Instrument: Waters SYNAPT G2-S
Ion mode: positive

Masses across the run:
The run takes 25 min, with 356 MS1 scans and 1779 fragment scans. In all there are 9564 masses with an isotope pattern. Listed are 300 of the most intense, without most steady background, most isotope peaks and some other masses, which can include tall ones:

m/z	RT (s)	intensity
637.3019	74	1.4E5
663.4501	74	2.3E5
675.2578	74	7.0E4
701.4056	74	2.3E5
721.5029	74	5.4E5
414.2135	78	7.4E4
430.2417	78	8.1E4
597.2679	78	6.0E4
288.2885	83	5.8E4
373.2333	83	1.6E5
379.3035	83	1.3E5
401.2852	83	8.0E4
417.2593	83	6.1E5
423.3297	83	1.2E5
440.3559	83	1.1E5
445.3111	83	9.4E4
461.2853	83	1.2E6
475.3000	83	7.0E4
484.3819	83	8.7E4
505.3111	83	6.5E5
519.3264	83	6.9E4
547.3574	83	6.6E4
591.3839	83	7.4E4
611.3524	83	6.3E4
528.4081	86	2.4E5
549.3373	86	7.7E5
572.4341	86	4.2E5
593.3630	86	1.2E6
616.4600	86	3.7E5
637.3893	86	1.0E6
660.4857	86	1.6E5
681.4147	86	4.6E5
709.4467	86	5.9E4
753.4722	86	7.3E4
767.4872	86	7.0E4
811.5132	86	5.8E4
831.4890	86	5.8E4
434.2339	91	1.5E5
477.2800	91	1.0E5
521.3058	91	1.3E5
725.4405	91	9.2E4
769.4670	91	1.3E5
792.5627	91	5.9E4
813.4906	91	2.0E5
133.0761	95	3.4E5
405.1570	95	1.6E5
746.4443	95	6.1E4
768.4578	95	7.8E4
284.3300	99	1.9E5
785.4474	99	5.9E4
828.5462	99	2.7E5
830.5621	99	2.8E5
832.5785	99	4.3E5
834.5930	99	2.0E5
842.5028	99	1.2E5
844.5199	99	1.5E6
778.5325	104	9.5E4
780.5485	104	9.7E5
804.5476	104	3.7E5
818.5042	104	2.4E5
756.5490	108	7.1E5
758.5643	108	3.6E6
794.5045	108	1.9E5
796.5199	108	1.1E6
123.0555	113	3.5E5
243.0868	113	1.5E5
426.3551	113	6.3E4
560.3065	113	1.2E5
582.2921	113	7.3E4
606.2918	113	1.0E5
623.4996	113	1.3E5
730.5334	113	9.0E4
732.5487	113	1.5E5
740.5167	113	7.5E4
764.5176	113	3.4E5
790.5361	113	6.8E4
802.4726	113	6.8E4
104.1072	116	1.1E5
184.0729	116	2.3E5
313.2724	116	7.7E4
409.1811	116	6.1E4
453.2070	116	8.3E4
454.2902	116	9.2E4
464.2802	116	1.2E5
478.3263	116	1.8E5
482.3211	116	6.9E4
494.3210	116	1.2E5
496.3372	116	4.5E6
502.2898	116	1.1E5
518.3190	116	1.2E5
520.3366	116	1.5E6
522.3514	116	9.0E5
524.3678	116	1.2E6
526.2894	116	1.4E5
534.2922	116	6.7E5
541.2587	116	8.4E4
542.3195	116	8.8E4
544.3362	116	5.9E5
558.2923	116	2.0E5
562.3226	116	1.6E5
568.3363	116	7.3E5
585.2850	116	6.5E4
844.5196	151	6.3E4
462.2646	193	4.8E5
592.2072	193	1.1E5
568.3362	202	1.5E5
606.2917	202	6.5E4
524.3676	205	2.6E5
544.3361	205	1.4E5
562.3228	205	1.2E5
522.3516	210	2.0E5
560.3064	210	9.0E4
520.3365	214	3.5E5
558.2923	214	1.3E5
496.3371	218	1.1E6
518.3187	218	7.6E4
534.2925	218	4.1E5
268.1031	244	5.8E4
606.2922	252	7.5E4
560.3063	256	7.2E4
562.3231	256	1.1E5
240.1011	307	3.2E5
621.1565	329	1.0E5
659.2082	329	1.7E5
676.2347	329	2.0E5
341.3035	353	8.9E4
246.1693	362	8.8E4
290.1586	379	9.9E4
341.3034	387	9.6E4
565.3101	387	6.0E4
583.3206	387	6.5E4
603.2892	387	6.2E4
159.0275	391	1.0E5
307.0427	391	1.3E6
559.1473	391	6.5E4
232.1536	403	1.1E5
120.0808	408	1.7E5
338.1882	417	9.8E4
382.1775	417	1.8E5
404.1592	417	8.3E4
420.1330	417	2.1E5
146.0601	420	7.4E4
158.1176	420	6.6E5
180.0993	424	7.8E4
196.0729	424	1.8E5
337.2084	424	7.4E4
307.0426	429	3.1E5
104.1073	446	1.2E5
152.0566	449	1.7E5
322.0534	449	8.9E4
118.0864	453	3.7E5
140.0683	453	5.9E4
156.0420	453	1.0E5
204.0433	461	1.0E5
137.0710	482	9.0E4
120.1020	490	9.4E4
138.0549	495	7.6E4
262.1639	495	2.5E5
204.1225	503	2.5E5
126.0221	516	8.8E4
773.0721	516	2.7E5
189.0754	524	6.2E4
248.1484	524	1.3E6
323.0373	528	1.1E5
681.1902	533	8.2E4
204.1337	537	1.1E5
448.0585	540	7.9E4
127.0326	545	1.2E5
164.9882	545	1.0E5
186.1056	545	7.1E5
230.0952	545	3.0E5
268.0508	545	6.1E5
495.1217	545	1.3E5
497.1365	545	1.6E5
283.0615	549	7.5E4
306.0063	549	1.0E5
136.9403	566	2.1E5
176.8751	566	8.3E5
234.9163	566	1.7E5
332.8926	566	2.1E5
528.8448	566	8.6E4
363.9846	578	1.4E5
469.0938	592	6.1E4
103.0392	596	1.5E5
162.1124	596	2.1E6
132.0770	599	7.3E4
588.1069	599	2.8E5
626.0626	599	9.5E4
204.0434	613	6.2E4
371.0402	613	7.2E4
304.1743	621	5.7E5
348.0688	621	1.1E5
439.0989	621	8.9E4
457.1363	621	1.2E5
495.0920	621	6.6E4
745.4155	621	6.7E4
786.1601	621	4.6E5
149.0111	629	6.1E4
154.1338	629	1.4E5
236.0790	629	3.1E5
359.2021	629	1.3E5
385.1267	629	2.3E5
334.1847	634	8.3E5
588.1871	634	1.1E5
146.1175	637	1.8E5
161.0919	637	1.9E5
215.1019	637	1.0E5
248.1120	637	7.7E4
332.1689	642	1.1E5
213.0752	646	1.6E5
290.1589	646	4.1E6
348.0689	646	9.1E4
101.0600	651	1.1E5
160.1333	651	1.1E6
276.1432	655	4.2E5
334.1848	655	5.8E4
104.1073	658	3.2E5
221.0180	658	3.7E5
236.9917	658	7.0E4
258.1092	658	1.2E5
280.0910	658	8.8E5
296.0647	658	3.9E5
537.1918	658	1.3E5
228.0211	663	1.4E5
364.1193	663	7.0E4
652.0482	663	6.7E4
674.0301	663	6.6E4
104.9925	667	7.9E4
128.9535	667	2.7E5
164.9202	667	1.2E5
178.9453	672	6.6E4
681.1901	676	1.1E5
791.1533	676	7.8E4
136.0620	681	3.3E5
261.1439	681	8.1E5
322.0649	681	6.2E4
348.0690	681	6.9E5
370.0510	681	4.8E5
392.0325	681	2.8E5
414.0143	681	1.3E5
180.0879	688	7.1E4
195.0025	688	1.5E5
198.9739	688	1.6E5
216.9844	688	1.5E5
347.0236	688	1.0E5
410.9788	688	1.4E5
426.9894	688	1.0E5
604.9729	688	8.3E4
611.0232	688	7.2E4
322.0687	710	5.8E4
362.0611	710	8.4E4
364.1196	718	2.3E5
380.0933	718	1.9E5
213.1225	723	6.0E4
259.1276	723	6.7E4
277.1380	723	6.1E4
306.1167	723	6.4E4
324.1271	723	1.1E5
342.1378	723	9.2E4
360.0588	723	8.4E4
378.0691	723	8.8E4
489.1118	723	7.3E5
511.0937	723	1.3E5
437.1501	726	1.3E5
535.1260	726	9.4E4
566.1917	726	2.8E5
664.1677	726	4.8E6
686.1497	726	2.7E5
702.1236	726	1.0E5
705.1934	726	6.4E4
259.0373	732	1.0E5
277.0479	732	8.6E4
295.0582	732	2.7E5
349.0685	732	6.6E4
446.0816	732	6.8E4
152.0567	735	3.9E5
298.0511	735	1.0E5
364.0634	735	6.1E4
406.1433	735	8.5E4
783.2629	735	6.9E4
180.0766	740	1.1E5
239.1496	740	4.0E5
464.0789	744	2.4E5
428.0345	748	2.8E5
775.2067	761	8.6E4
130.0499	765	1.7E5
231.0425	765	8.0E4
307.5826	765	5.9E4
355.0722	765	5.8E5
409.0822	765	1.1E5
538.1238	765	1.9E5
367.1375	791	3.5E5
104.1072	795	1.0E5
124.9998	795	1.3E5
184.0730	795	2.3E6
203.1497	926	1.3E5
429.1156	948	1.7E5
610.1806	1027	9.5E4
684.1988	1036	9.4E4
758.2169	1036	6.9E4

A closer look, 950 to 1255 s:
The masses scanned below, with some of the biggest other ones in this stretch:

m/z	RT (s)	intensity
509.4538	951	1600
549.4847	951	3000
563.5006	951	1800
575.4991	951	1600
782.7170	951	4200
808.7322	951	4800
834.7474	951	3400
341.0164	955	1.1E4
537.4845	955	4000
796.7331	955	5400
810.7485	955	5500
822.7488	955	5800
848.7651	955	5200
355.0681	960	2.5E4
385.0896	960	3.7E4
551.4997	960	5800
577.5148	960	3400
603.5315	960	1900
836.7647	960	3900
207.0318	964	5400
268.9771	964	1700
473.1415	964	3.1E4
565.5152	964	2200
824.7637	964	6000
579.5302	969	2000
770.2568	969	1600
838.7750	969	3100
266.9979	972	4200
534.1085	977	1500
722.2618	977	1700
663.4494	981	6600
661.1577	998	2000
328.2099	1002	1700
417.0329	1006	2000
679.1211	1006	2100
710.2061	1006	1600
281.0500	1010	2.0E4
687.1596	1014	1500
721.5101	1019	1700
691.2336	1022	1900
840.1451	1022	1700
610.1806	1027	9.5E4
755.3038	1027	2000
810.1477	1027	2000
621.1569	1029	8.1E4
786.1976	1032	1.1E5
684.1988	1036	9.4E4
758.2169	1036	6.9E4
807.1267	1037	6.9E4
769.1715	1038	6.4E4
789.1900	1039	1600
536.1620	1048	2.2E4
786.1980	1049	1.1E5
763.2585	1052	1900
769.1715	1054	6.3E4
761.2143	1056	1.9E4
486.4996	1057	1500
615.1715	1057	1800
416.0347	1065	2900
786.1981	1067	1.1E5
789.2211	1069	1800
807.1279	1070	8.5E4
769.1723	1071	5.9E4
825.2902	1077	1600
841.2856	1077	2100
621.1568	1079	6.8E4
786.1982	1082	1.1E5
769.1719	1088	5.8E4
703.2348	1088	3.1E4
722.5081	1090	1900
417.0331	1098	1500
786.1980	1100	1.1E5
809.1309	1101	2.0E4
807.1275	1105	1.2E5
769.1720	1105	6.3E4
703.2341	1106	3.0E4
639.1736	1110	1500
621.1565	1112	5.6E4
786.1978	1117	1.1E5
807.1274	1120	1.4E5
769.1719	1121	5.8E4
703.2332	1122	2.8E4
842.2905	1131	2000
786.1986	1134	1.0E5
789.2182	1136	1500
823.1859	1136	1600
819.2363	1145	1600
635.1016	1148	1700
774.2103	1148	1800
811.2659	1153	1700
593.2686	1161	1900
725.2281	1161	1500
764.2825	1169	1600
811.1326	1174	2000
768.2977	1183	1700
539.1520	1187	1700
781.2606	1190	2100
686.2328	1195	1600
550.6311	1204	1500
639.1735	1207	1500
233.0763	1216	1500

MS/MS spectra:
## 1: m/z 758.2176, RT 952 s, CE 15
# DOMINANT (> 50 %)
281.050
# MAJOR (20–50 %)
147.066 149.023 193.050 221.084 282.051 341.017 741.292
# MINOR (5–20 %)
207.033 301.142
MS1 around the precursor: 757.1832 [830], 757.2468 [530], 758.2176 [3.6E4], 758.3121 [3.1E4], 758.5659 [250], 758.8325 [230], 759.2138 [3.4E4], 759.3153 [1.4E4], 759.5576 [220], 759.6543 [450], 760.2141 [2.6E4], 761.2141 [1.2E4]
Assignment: Unknown.

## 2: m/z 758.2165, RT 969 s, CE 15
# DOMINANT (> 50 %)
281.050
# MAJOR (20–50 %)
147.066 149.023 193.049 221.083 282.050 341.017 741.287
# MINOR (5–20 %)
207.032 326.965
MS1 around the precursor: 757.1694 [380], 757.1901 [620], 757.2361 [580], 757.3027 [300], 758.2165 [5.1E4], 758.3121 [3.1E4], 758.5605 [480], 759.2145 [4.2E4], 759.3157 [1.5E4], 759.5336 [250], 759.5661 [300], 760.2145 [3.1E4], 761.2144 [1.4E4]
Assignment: No confident match or formula.

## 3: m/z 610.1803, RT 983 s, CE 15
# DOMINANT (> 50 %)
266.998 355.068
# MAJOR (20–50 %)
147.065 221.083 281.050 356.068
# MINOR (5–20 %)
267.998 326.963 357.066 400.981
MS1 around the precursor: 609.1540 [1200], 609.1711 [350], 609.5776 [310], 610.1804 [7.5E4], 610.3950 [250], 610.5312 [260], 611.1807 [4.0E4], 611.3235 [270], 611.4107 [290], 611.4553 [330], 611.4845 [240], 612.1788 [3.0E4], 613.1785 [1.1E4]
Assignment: By mass alone: 147.065 C6H11O4+.

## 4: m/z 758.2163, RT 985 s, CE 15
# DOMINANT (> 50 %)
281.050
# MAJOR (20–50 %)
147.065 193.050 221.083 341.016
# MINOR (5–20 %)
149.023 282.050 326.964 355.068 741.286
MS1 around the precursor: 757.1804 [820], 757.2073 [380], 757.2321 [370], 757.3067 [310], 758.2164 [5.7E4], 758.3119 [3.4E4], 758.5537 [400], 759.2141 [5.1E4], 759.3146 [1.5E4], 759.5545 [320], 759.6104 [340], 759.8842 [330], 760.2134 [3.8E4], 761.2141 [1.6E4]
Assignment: Not annotated.

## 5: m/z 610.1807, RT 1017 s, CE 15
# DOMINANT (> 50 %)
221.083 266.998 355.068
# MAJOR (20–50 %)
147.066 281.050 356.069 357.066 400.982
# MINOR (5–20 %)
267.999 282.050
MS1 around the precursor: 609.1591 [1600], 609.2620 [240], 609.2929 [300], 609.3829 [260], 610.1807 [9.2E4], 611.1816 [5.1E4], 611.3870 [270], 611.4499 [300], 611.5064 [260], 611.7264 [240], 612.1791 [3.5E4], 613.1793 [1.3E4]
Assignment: By mass alone: 147.066 C6H11O4+.

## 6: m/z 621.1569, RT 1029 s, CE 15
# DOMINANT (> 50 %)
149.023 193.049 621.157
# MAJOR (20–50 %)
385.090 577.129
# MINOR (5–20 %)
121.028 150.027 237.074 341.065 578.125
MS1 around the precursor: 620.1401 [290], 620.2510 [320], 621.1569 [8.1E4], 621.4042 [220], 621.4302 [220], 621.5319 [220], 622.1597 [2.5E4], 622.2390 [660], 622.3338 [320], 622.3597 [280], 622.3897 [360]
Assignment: Tentatively O=C1OCCOCCOC(=O)c2ccc(cc2)C(=O)OCCOC(=O)c2ccc(cc2)C(=O)OCCOC(=O)c2ccc1cc2 (C32H28O13, [M+H]+).
Candidates for C32H28O13 [M+H]+, with the chance of each:
- O=C1OCCOCCOC(=O)c2ccc(cc2)C(=O)OCCOC(=O)c2ccc(cc2)C(=O)OCCOC(=O)c2ccc1cc2, p=0.57
- something else, p=0.43
Assigned peaks:
- m/z 621.157 C32H29O13+ precursor
- m/z 341.065 C18H13O7+
- m/z 121.028 C7H5O2+

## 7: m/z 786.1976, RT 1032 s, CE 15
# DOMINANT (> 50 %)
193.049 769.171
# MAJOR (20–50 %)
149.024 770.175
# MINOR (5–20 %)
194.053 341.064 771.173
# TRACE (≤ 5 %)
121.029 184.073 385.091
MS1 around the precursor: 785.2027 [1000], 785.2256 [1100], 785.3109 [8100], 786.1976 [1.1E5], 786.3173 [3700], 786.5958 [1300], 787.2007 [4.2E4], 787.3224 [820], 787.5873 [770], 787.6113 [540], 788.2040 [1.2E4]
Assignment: Tentatively O=C1OCCOC(=O)c2ccc(cc2)C(=O)OCCOC(=O)c2ccc(cc2)C(=O)OCCOC(=O)c2ccc(cc2)C(=O)OCCOC(=O)c2ccc1cc2 (C40H32O16, [M+NH4]+).
Candidates for C40H32O16 [M+NH4]+, with the chance of each:
- O=C1OCCOC(=O)c2ccc(cc2)C(=O)OCCOC(=O)c2ccc(cc2)C(=O)OCCOC(=O)c2ccc(cc2)C(=O)OCCOC(=O)c2ccc1cc2, p=0.53
- something else, p=0.47
Assigned peaks:
- m/z 385.091 C20H17O8+
- m/z 121.029 C7H5O2+

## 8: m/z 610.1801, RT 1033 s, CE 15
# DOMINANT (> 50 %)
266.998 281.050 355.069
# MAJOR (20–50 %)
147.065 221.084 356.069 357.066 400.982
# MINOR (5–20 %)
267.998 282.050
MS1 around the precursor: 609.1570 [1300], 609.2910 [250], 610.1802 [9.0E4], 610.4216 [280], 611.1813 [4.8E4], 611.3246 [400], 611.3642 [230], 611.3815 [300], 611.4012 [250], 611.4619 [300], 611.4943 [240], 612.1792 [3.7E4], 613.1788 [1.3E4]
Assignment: By mass alone: 147.065 C6H11O4+.

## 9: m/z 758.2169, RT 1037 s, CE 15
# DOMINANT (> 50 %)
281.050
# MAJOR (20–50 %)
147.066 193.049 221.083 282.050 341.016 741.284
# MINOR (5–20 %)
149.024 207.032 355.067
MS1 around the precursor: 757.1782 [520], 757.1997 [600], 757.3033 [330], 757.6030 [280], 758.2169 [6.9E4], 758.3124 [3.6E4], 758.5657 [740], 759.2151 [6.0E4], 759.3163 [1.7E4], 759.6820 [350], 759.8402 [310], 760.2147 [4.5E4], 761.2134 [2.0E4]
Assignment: Unassigned.

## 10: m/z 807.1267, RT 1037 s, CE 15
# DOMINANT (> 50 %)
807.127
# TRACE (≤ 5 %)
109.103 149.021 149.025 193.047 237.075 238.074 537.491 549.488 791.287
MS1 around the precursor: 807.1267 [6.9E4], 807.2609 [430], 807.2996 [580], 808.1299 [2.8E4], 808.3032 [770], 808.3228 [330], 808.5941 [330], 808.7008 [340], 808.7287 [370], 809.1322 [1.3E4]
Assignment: Unassigned.

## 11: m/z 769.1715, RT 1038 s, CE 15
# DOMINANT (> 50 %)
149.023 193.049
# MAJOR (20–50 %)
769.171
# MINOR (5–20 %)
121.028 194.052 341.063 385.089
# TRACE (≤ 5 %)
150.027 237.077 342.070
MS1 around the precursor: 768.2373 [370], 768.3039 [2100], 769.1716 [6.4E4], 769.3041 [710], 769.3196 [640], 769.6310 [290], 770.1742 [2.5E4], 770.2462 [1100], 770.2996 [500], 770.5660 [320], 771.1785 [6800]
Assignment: Tentatively O=C1OCCOC(=O)c2ccc(cc2)C(=O)OCCOC(=O)c2ccc(cc2)C(=O)OCCOC(=O)c2ccc(cc2)C(=O)OCCOC(=O)c2ccc1cc2 (C40H32O16, [M+H]+).
Candidates for C40H32O16 [M+H]+, with the chance of each:
- O=C1OCCOC(=O)c2ccc(cc2)C(=O)OCCOC(=O)c2ccc(cc2)C(=O)OCCOC(=O)c2ccc(cc2)C(=O)OCCOC(=O)c2ccc1cc2, p=0.54
- something else, p=0.46
Assigned peaks:
- m/z 769.171 C40H33O16+ precursor
- m/z 121.028 C7H5O2+

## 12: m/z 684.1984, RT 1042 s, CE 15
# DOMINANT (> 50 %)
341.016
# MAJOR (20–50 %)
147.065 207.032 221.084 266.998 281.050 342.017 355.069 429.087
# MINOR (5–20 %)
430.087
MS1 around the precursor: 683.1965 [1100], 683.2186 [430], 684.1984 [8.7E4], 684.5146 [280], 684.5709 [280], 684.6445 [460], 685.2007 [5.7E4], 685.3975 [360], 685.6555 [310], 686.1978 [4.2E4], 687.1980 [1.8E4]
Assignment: By mass alone: 147.065 C6H11O4+.

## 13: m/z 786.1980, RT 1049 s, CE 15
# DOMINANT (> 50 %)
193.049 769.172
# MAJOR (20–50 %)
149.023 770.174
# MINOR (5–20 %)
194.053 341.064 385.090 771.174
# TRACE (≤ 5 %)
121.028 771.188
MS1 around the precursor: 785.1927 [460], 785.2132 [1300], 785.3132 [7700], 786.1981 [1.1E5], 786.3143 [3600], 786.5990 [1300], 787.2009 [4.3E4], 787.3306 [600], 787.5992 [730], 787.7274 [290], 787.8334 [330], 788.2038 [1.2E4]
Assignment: Best ion formula, uncertain: C40H36NO16+.
Assigned peaks:
- m/z 385.090 C20H17O8+
- m/z 121.028 C7H5O2+

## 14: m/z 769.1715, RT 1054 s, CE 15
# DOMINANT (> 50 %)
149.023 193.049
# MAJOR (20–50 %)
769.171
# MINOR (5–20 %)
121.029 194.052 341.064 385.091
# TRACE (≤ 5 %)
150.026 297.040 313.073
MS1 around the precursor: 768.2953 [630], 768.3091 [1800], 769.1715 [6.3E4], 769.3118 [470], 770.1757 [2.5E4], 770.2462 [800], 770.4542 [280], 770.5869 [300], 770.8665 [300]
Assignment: Tentatively O=C1OCCOC(=O)c2ccc(cc2)C(=O)OCCOC(=O)c2ccc(cc2)C(=O)OCCOC(=O)c2ccc(cc2)C(=O)OCCOC(=O)c2ccc1cc2 (C40H32O16, [M+H]+).
Candidates for C40H32O16 [M+H]+, with the chance of each:
- O=C1OCCOC(=O)c2ccc(cc2)C(=O)OCCOC(=O)c2ccc(cc2)C(=O)OCCOC(=O)c2ccc(cc2)C(=O)OCCOC(=O)c2ccc1cc2, p=0.54
- something else, p=0.46
Assigned peaks:
- m/z 769.171 C40H33O16+ precursor
- m/z 385.091 C20H17O8+
- m/z 121.029 C7H5O2+

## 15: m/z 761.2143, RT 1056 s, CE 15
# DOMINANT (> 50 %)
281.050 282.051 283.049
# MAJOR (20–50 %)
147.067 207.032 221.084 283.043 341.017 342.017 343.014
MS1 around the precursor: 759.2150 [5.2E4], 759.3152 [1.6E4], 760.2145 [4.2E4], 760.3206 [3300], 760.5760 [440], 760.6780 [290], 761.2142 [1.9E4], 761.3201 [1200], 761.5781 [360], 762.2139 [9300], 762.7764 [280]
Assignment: By mass alone: 147.067 C7H7N4+.

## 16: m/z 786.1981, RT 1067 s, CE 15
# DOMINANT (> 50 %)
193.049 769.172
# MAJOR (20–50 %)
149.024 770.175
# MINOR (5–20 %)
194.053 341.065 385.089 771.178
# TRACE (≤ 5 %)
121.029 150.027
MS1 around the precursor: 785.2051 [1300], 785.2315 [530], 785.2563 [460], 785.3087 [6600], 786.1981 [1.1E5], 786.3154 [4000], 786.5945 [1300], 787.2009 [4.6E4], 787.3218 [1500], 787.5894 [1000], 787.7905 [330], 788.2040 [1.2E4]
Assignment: Tentatively O=C1OCCOC(=O)c2ccc(cc2)C(=O)OCCOC(=O)c2ccc(cc2)C(=O)OCCOC(=O)c2ccc(cc2)C(=O)OCCOC(=O)c2ccc1cc2 (C40H32O16, [M+NH4]+).
Candidates for C40H32O16 [M+NH4]+, with the chance of each:
- O=C1OCCOC(=O)c2ccc(cc2)C(=O)OCCOC(=O)c2ccc(cc2)C(=O)OCCOC(=O)c2ccc(cc2)C(=O)OCCOC(=O)c2ccc1cc2, p=0.53
- something else, p=0.47
Assigned peaks:
- m/z 341.065 C18H13O7+
- m/z 121.029 C7H5O2+

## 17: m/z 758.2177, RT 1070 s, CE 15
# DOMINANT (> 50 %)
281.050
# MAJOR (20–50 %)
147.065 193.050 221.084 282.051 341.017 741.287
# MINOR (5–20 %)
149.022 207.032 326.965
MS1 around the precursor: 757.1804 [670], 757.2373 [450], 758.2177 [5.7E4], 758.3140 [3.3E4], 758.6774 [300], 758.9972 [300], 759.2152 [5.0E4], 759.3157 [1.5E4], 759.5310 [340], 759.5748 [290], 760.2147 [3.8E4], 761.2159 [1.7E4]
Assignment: By mass alone: 147.065 C6H11O4+.

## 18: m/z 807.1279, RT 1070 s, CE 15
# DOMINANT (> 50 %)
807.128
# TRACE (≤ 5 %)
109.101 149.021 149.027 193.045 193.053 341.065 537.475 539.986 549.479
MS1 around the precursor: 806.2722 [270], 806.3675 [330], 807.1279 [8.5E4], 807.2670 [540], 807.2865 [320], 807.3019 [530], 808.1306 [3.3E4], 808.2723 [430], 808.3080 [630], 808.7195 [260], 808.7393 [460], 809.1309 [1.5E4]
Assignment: Best ion formula, uncertain: C40H32KO16+. This ion alone may not settle the call.

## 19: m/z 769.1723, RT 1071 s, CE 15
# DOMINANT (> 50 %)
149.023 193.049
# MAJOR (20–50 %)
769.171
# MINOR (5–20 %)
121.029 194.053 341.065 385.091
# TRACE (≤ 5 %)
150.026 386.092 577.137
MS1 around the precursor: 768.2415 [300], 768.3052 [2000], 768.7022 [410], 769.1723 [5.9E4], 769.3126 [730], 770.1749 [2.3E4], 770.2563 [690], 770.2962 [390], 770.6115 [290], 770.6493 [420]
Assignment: Tentatively O=C1OCCOC(=O)c2ccc(cc2)C(=O)OCCOC(=O)c2ccc(cc2)C(=O)OCCOC(=O)c2ccc(cc2)C(=O)OCCOC(=O)c2ccc1cc2 (C40H32O16, [M+H]+).
Candidates for C40H32O16 [M+H]+, with the chance of each:
- O=C1OCCOC(=O)c2ccc(cc2)C(=O)OCCOC(=O)c2ccc(cc2)C(=O)OCCOC(=O)c2ccc(cc2)C(=O)OCCOC(=O)c2ccc1cc2, p=0.54
- something else, p=0.46
Assigned peaks:
- m/z 769.171 C40H33O16+ precursor
- m/z 385.091 C20H17O8+
- m/z 341.065 C18H13O7+
- m/z 121.029 C7H5O2+

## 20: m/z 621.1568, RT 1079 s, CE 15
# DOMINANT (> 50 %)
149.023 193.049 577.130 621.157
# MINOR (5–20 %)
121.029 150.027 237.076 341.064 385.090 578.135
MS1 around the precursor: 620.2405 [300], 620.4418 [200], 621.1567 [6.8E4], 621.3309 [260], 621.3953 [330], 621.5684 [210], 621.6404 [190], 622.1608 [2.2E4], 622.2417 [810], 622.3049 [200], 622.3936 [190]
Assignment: Tentatively O=C1OCCOCCOC(=O)c2ccc(cc2)C(=O)OCCOC(=O)c2ccc(cc2)C(=O)OCCOC(=O)c2ccc1cc2 (C32H28O13, [M+H]+).
Candidates for C32H28O13 [M+H]+, with the chance of each:
- O=C1OCCOCCOC(=O)c2ccc(cc2)C(=O)OCCOC(=O)c2ccc(cc2)C(=O)OCCOC(=O)c2ccc1cc2, p=0.57
- something else, p=0.43
Assigned peaks:
- m/z 621.157 C32H29O13+ precursor
- m/z 341.064 C18H13O7+
- m/z 237.076 C12H13O5+
- m/z 121.029 C7H5O2+

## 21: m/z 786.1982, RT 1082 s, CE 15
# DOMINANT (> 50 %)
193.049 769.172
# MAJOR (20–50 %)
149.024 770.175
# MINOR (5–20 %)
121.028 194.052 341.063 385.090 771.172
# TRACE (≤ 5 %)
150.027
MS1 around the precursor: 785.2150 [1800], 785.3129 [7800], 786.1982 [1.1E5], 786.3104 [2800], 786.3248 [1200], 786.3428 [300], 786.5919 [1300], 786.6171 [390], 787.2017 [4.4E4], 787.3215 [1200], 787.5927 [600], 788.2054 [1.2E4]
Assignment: Tentatively O=C1OCCOC(=O)c2ccc(cc2)C(=O)OCCOC(=O)c2ccc(cc2)C(=O)OCCOC(=O)c2ccc(cc2)C(=O)OCCOC(=O)c2ccc1cc2 (C40H32O16, [M+NH4]+).
Candidates for C40H32O16 [M+NH4]+, with the chance of each:
- O=C1OCCOC(=O)c2ccc(cc2)C(=O)OCCOC(=O)c2ccc(cc2)C(=O)OCCOC(=O)c2ccc(cc2)C(=O)OCCOC(=O)c2ccc1cc2, p=0.53
- something else, p=0.47
Assigned peaks:
- m/z 121.028 C7H5O2+

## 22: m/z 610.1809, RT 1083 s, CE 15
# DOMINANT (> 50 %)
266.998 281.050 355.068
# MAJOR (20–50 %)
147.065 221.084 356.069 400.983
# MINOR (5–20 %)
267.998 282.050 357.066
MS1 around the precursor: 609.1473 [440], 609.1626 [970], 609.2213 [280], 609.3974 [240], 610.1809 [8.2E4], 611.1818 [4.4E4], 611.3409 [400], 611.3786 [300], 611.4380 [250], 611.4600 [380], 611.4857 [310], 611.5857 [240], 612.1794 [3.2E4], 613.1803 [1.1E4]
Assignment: By mass alone: 147.065 C6H11O4+.

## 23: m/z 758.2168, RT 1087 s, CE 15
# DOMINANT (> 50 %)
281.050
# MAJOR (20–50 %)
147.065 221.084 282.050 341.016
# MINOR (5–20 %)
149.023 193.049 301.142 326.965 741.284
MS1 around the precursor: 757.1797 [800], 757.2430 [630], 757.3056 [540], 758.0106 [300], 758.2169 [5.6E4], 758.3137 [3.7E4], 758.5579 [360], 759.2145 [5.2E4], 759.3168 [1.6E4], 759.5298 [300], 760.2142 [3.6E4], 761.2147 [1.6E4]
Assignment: By mass alone: 147.065 C6H11O4+.

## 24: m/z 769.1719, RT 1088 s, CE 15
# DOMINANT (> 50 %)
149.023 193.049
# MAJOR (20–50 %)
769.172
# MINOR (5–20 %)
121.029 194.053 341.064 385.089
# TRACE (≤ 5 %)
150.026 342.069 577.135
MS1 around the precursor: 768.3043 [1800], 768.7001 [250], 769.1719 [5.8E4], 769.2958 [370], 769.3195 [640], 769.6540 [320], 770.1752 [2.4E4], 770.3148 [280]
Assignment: Tentatively O=C1OCCOC(=O)c2ccc(cc2)C(=O)OCCOC(=O)c2ccc(cc2)C(=O)OCCOC(=O)c2ccc(cc2)C(=O)OCCOC(=O)c2ccc1cc2 (C40H32O16, [M+H]+).
Candidates for C40H32O16 [M+H]+, with the chance of each:
- O=C1OCCOC(=O)c2ccc(cc2)C(=O)OCCOC(=O)c2ccc(cc2)C(=O)OCCOC(=O)c2ccc(cc2)C(=O)OCCOC(=O)c2ccc1cc2, p=0.54
- something else, p=0.46
Assigned peaks:
- m/z 769.172 C40H33O16+ precursor
- m/z 341.064 C18H13O7+
- m/z 121.029 C7H5O2+

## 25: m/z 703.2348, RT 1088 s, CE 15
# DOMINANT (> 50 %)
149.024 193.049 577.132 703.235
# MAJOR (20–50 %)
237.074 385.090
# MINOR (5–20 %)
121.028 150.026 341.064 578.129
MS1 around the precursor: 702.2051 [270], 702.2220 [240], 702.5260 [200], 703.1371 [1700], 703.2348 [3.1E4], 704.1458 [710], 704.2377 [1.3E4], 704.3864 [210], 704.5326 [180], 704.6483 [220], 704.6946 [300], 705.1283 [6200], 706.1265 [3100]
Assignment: Not annotated.

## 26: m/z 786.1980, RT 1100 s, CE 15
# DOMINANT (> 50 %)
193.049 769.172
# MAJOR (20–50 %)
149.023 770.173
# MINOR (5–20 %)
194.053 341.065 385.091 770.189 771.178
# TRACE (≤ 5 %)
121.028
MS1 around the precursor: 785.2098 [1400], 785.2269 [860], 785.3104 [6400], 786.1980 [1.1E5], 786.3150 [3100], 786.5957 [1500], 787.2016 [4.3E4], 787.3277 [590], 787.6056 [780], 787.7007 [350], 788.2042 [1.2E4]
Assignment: Best ion formula, uncertain: C40H36NO16+.
Assigned peaks:
- m/z 385.091 C20H17O8+
- m/z 341.065 C18H13O7+
- m/z 121.028 C7H5O2+

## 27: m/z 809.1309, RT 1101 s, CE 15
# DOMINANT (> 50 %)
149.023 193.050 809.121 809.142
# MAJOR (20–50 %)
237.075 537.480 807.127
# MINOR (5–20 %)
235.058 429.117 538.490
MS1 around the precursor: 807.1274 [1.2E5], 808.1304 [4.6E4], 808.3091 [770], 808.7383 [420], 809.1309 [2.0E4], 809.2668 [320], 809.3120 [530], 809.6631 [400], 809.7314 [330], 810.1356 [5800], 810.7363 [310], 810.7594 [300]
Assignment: No annotation.

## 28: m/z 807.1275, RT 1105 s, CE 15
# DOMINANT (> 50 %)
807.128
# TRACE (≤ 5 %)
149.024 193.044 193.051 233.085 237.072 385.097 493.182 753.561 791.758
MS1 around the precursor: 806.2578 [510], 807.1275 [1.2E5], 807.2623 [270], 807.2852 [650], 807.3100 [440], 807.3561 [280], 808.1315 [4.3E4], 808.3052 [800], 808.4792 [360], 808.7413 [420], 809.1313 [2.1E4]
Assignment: Best ion formula, uncertain: C40H32KO16+. This ion alone may not settle the call.

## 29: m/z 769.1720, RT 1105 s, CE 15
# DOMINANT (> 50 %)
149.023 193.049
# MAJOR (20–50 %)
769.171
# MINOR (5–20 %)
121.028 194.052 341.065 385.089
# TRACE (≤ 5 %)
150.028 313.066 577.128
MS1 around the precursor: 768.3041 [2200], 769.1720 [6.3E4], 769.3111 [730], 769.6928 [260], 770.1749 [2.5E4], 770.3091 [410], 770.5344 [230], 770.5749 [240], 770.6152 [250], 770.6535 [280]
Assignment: Tentatively O=C1OCCOC(=O)c2ccc(cc2)C(=O)OCCOC(=O)c2ccc(cc2)C(=O)OCCOC(=O)c2ccc(cc2)C(=O)OCCOC(=O)c2ccc1cc2 (C40H32O16, [M+H]+).
Candidates for C40H32O16 [M+H]+, with the chance of each:
- O=C1OCCOC(=O)c2ccc(cc2)C(=O)OCCOC(=O)c2ccc(cc2)C(=O)OCCOC(=O)c2ccc(cc2)C(=O)OCCOC(=O)c2ccc1cc2, p=0.54
- something else, p=0.46
Assigned peaks:
- m/z 769.171 C40H33O16+ precursor
- m/z 341.065 C18H13O7+
- m/z 121.028 C7H5O2+

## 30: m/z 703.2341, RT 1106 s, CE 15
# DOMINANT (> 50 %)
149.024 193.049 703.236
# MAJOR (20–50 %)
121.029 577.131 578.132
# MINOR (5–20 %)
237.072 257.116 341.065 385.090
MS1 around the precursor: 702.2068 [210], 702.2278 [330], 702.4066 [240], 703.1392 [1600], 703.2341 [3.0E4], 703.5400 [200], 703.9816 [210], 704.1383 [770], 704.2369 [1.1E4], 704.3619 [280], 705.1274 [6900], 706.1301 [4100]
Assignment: C31H36FN6O12+ fits the precursor's mass; [M+H]+ of C31H35FN6O12. Structure not assigned.
Assigned peaks:
- m/z 703.236 C31H36FN6O12+ precursor
- m/z 577.131 C23H22FN6O11+
- m/z 257.116 C9H14FN6O2+

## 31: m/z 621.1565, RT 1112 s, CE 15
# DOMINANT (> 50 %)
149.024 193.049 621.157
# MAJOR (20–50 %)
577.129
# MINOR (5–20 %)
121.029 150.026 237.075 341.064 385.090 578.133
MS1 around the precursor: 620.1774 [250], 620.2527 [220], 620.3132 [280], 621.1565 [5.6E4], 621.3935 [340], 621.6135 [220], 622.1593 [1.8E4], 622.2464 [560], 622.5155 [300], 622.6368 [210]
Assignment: Tentatively O=C1OCCOCCOC(=O)c2ccc(cc2)C(=O)OCCOC(=O)c2ccc(cc2)C(=O)OCCOC(=O)c2ccc1cc2 (C32H28O13, [M+H]+).
Candidates for C32H28O13 [M+H]+, with the chance of each:
- O=C1OCCOCCOC(=O)c2ccc(cc2)C(=O)OCCOC(=O)c2ccc(cc2)C(=O)OCCOC(=O)c2ccc1cc2, p=0.57
- something else, p=0.43
Assigned peaks:
- m/z 621.157 C32H29O13+ precursor
- m/z 341.064 C18H13O7+
- m/z 237.075 C12H13O5+
- m/z 121.029 C7H5O2+

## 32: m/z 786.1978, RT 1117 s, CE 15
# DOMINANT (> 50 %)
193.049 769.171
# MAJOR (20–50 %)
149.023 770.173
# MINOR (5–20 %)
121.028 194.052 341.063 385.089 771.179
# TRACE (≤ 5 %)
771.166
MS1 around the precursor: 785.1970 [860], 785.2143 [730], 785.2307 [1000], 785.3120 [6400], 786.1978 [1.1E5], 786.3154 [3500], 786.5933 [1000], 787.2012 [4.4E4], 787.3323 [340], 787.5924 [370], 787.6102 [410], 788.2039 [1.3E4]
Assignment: Best ion formula, uncertain: C40H36NO16+.
Assigned peaks:
- m/z 121.028 C7H5O2+

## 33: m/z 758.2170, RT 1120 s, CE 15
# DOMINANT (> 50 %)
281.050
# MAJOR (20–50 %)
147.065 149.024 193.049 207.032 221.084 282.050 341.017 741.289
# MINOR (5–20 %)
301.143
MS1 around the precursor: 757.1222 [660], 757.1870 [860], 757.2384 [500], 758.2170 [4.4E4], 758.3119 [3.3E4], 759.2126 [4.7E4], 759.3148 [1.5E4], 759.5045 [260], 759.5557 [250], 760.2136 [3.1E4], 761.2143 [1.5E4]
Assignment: By mass alone: 147.065 C6H11O4+.

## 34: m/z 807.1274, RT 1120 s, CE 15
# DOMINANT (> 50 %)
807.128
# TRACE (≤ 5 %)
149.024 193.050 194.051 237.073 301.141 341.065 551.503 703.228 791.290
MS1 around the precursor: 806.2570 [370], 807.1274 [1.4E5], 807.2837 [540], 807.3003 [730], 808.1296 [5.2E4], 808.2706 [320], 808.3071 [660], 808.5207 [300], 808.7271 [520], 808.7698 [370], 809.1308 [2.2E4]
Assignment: Best ion formula, uncertain: C40H32KO16+. This ion alone may not settle the call.

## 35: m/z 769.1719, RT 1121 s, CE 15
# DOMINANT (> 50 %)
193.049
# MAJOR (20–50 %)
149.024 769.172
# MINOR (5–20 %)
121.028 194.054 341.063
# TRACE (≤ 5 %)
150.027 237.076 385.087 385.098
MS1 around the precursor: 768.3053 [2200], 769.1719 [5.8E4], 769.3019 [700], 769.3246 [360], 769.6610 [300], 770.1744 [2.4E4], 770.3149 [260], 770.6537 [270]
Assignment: Tentatively O=C1OCCOC(=O)c2ccc(cc2)C(=O)OCCOC(=O)c2ccc(cc2)C(=O)OCCOC(=O)c2ccc(cc2)C(=O)OCCOC(=O)c2ccc1cc2 (C40H32O16, [M+H]+).
Candidates for C40H32O16 [M+H]+, with the chance of each:
- O=C1OCCOC(=O)c2ccc(cc2)C(=O)OCCOC(=O)c2ccc(cc2)C(=O)OCCOC(=O)c2ccc(cc2)C(=O)OCCOC(=O)c2ccc1cc2, p=0.54
- something else, p=0.46
Assigned peaks:
- m/z 769.172 C40H33O16+ precursor
- m/z 121.028 C7H5O2+

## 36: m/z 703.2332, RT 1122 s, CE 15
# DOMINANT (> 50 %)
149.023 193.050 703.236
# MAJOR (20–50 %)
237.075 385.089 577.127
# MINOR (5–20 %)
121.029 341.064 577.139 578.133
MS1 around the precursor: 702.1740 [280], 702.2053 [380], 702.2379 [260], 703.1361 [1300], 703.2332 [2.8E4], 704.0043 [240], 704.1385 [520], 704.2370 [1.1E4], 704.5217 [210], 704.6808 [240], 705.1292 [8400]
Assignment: No confident match or formula.

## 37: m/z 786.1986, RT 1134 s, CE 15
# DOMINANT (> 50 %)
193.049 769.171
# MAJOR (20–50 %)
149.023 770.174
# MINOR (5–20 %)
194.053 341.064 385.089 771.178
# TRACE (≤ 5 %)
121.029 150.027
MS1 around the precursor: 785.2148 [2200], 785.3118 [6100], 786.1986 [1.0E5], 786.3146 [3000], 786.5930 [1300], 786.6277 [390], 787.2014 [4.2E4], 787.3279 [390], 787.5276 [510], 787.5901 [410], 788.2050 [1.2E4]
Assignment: Best ion formula, uncertain: C40H36NO16+.
Assigned peaks:
- m/z 121.029 C7H5O2+

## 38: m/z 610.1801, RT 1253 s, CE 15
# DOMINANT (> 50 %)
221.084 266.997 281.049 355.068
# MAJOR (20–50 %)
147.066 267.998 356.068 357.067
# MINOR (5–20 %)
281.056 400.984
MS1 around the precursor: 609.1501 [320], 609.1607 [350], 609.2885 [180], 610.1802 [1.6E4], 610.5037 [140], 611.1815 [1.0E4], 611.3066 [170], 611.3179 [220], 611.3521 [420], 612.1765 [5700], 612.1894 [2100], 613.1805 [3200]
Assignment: By mass alone: 147.066 C7H7N4+.

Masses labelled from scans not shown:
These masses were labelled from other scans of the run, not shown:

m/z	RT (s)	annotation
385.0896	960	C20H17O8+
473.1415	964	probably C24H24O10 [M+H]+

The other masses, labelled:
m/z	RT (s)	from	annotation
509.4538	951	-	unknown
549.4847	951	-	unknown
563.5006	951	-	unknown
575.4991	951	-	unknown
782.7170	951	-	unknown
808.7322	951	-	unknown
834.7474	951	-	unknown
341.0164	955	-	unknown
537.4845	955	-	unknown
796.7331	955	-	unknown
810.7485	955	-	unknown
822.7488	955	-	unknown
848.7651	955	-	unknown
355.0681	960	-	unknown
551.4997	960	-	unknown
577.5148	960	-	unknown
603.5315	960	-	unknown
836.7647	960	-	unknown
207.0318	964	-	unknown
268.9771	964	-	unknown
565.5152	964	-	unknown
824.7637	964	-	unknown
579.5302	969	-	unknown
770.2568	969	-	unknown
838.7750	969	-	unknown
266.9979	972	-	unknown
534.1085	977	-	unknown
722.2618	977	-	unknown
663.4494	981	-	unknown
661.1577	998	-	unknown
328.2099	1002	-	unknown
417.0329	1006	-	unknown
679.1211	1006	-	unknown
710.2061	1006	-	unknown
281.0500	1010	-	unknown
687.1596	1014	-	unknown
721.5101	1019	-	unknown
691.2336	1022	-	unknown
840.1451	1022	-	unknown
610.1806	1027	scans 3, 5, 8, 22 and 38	unknown
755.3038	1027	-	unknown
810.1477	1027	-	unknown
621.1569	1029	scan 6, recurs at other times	tentatively O=C1OCCOCCOC(=O)c2ccc(cc2)C(=O)OCCOC(=O)c2ccc(cc2)C(=O)OCCOC(=O)c2ccc1cc2, C32H28O13 [M+H]+, usually a lab contaminant (perhaps background, or a peak's tail)
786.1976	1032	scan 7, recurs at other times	tentatively O=C1OCCOC(=O)c2ccc(cc2)C(=O)OCCOC(=O)c2ccc(cc2)C(=O)OCCOC(=O)c2ccc(cc2)C(=O)OCCOC(=O)c2ccc1cc2, C40H32O16 [M+NH4]+, usually a lab contaminant (perhaps background, or a peak's tail)
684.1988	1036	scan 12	unknown
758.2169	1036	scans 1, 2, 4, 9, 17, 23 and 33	unknown
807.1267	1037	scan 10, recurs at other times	unknown (perhaps background, or a peak's tail)
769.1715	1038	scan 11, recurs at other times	tentatively O=C1OCCOC(=O)c2ccc(cc2)C(=O)OCCOC(=O)c2ccc(cc2)C(=O)OCCOC(=O)c2ccc(cc2)C(=O)OCCOC(=O)c2ccc1cc2, C40H32O16 [M+H]+, usually a lab contaminant (perhaps background, or a peak's tail)
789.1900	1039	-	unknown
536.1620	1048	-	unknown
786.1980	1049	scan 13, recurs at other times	tentatively C40H36NO16+ (perhaps background, or a peak's tail)
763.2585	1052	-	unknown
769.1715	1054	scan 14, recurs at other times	tentatively O=C1OCCOC(=O)c2ccc(cc2)C(=O)OCCOC(=O)c2ccc(cc2)C(=O)OCCOC(=O)c2ccc(cc2)C(=O)OCCOC(=O)c2ccc1cc2, C40H32O16 [M+H]+, usually a lab contaminant (perhaps background, or a peak's tail)
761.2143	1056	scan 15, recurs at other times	unknown (perhaps background, or a peak's tail)
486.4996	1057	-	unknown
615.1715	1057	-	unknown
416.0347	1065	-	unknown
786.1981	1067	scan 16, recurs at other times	tentatively O=C1OCCOC(=O)c2ccc(cc2)C(=O)OCCOC(=O)c2ccc(cc2)C(=O)OCCOC(=O)c2ccc(cc2)C(=O)OCCOC(=O)c2ccc1cc2, C40H32O16 [M+NH4]+, usually a lab contaminant (perhaps background, or a peak's tail)
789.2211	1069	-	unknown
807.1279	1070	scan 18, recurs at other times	tentatively C40H32KO16+ (perhaps background, or a peak's tail)
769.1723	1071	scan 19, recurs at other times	tentatively O=C1OCCOC(=O)c2ccc(cc2)C(=O)OCCOC(=O)c2ccc(cc2)C(=O)OCCOC(=O)c2ccc(cc2)C(=O)OCCOC(=O)c2ccc1cc2, C40H32O16 [M+H]+, usually a lab contaminant (perhaps background, or a peak's tail)
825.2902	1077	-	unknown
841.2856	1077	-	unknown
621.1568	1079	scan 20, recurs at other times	tentatively O=C1OCCOCCOC(=O)c2ccc(cc2)C(=O)OCCOC(=O)c2ccc(cc2)C(=O)OCCOC(=O)c2ccc1cc2, C32H28O13 [M+H]+, usually a lab contaminant (perhaps background, or a peak's tail)
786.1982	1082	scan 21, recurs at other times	tentatively O=C1OCCOC(=O)c2ccc(cc2)C(=O)OCCOC(=O)c2ccc(cc2)C(=O)OCCOC(=O)c2ccc(cc2)C(=O)OCCOC(=O)c2ccc1cc2, C40H32O16 [M+NH4]+, usually a lab contaminant (perhaps background, or a peak's tail)
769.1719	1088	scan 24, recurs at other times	tentatively O=C1OCCOC(=O)c2ccc(cc2)C(=O)OCCOC(=O)c2ccc(cc2)C(=O)OCCOC(=O)c2ccc(cc2)C(=O)OCCOC(=O)c2ccc1cc2, C40H32O16 [M+H]+, usually a lab contaminant (perhaps background, or a peak's tail)
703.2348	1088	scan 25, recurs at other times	unknown (perhaps background, or a peak's tail)
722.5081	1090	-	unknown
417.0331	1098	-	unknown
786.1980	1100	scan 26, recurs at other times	tentatively C40H36NO16+ (perhaps background, or a peak's tail)
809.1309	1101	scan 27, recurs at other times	unknown (perhaps background, or a peak's tail)
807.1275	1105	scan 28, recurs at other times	tentatively C40H32KO16+ (perhaps background, or a peak's tail)
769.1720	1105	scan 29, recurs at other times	tentatively O=C1OCCOC(=O)c2ccc(cc2)C(=O)OCCOC(=O)c2ccc(cc2)C(=O)OCCOC(=O)c2ccc(cc2)C(=O)OCCOC(=O)c2ccc1cc2, C40H32O16 [M+H]+, usually a lab contaminant (perhaps background, or a peak's tail)
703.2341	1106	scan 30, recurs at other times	probably C31H35FN6O12 [M+H]+ (perhaps background, or a peak's tail)
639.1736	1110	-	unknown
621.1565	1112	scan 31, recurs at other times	tentatively O=C1OCCOCCOC(=O)c2ccc(cc2)C(=O)OCCOC(=O)c2ccc(cc2)C(=O)OCCOC(=O)c2ccc1cc2, C32H28O13 [M+H]+, usually a lab contaminant (perhaps background, or a peak's tail)
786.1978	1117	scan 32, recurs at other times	tentatively C40H36NO16+ (perhaps background, or a peak's tail)
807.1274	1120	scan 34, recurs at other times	tentatively C40H32KO16+ (perhaps background, or a peak's tail)
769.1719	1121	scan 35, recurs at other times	tentatively O=C1OCCOC(=O)c2ccc(cc2)C(=O)OCCOC(=O)c2ccc(cc2)C(=O)OCCOC(=O)c2ccc(cc2)C(=O)OCCOC(=O)c2ccc1cc2, C40H32O16 [M+H]+, usually a lab contaminant (perhaps background, or a peak's tail)
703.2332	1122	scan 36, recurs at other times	unknown (perhaps background, or a peak's tail)
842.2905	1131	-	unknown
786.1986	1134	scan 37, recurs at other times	tentatively C40H36NO16+ (perhaps background, or a peak's tail)
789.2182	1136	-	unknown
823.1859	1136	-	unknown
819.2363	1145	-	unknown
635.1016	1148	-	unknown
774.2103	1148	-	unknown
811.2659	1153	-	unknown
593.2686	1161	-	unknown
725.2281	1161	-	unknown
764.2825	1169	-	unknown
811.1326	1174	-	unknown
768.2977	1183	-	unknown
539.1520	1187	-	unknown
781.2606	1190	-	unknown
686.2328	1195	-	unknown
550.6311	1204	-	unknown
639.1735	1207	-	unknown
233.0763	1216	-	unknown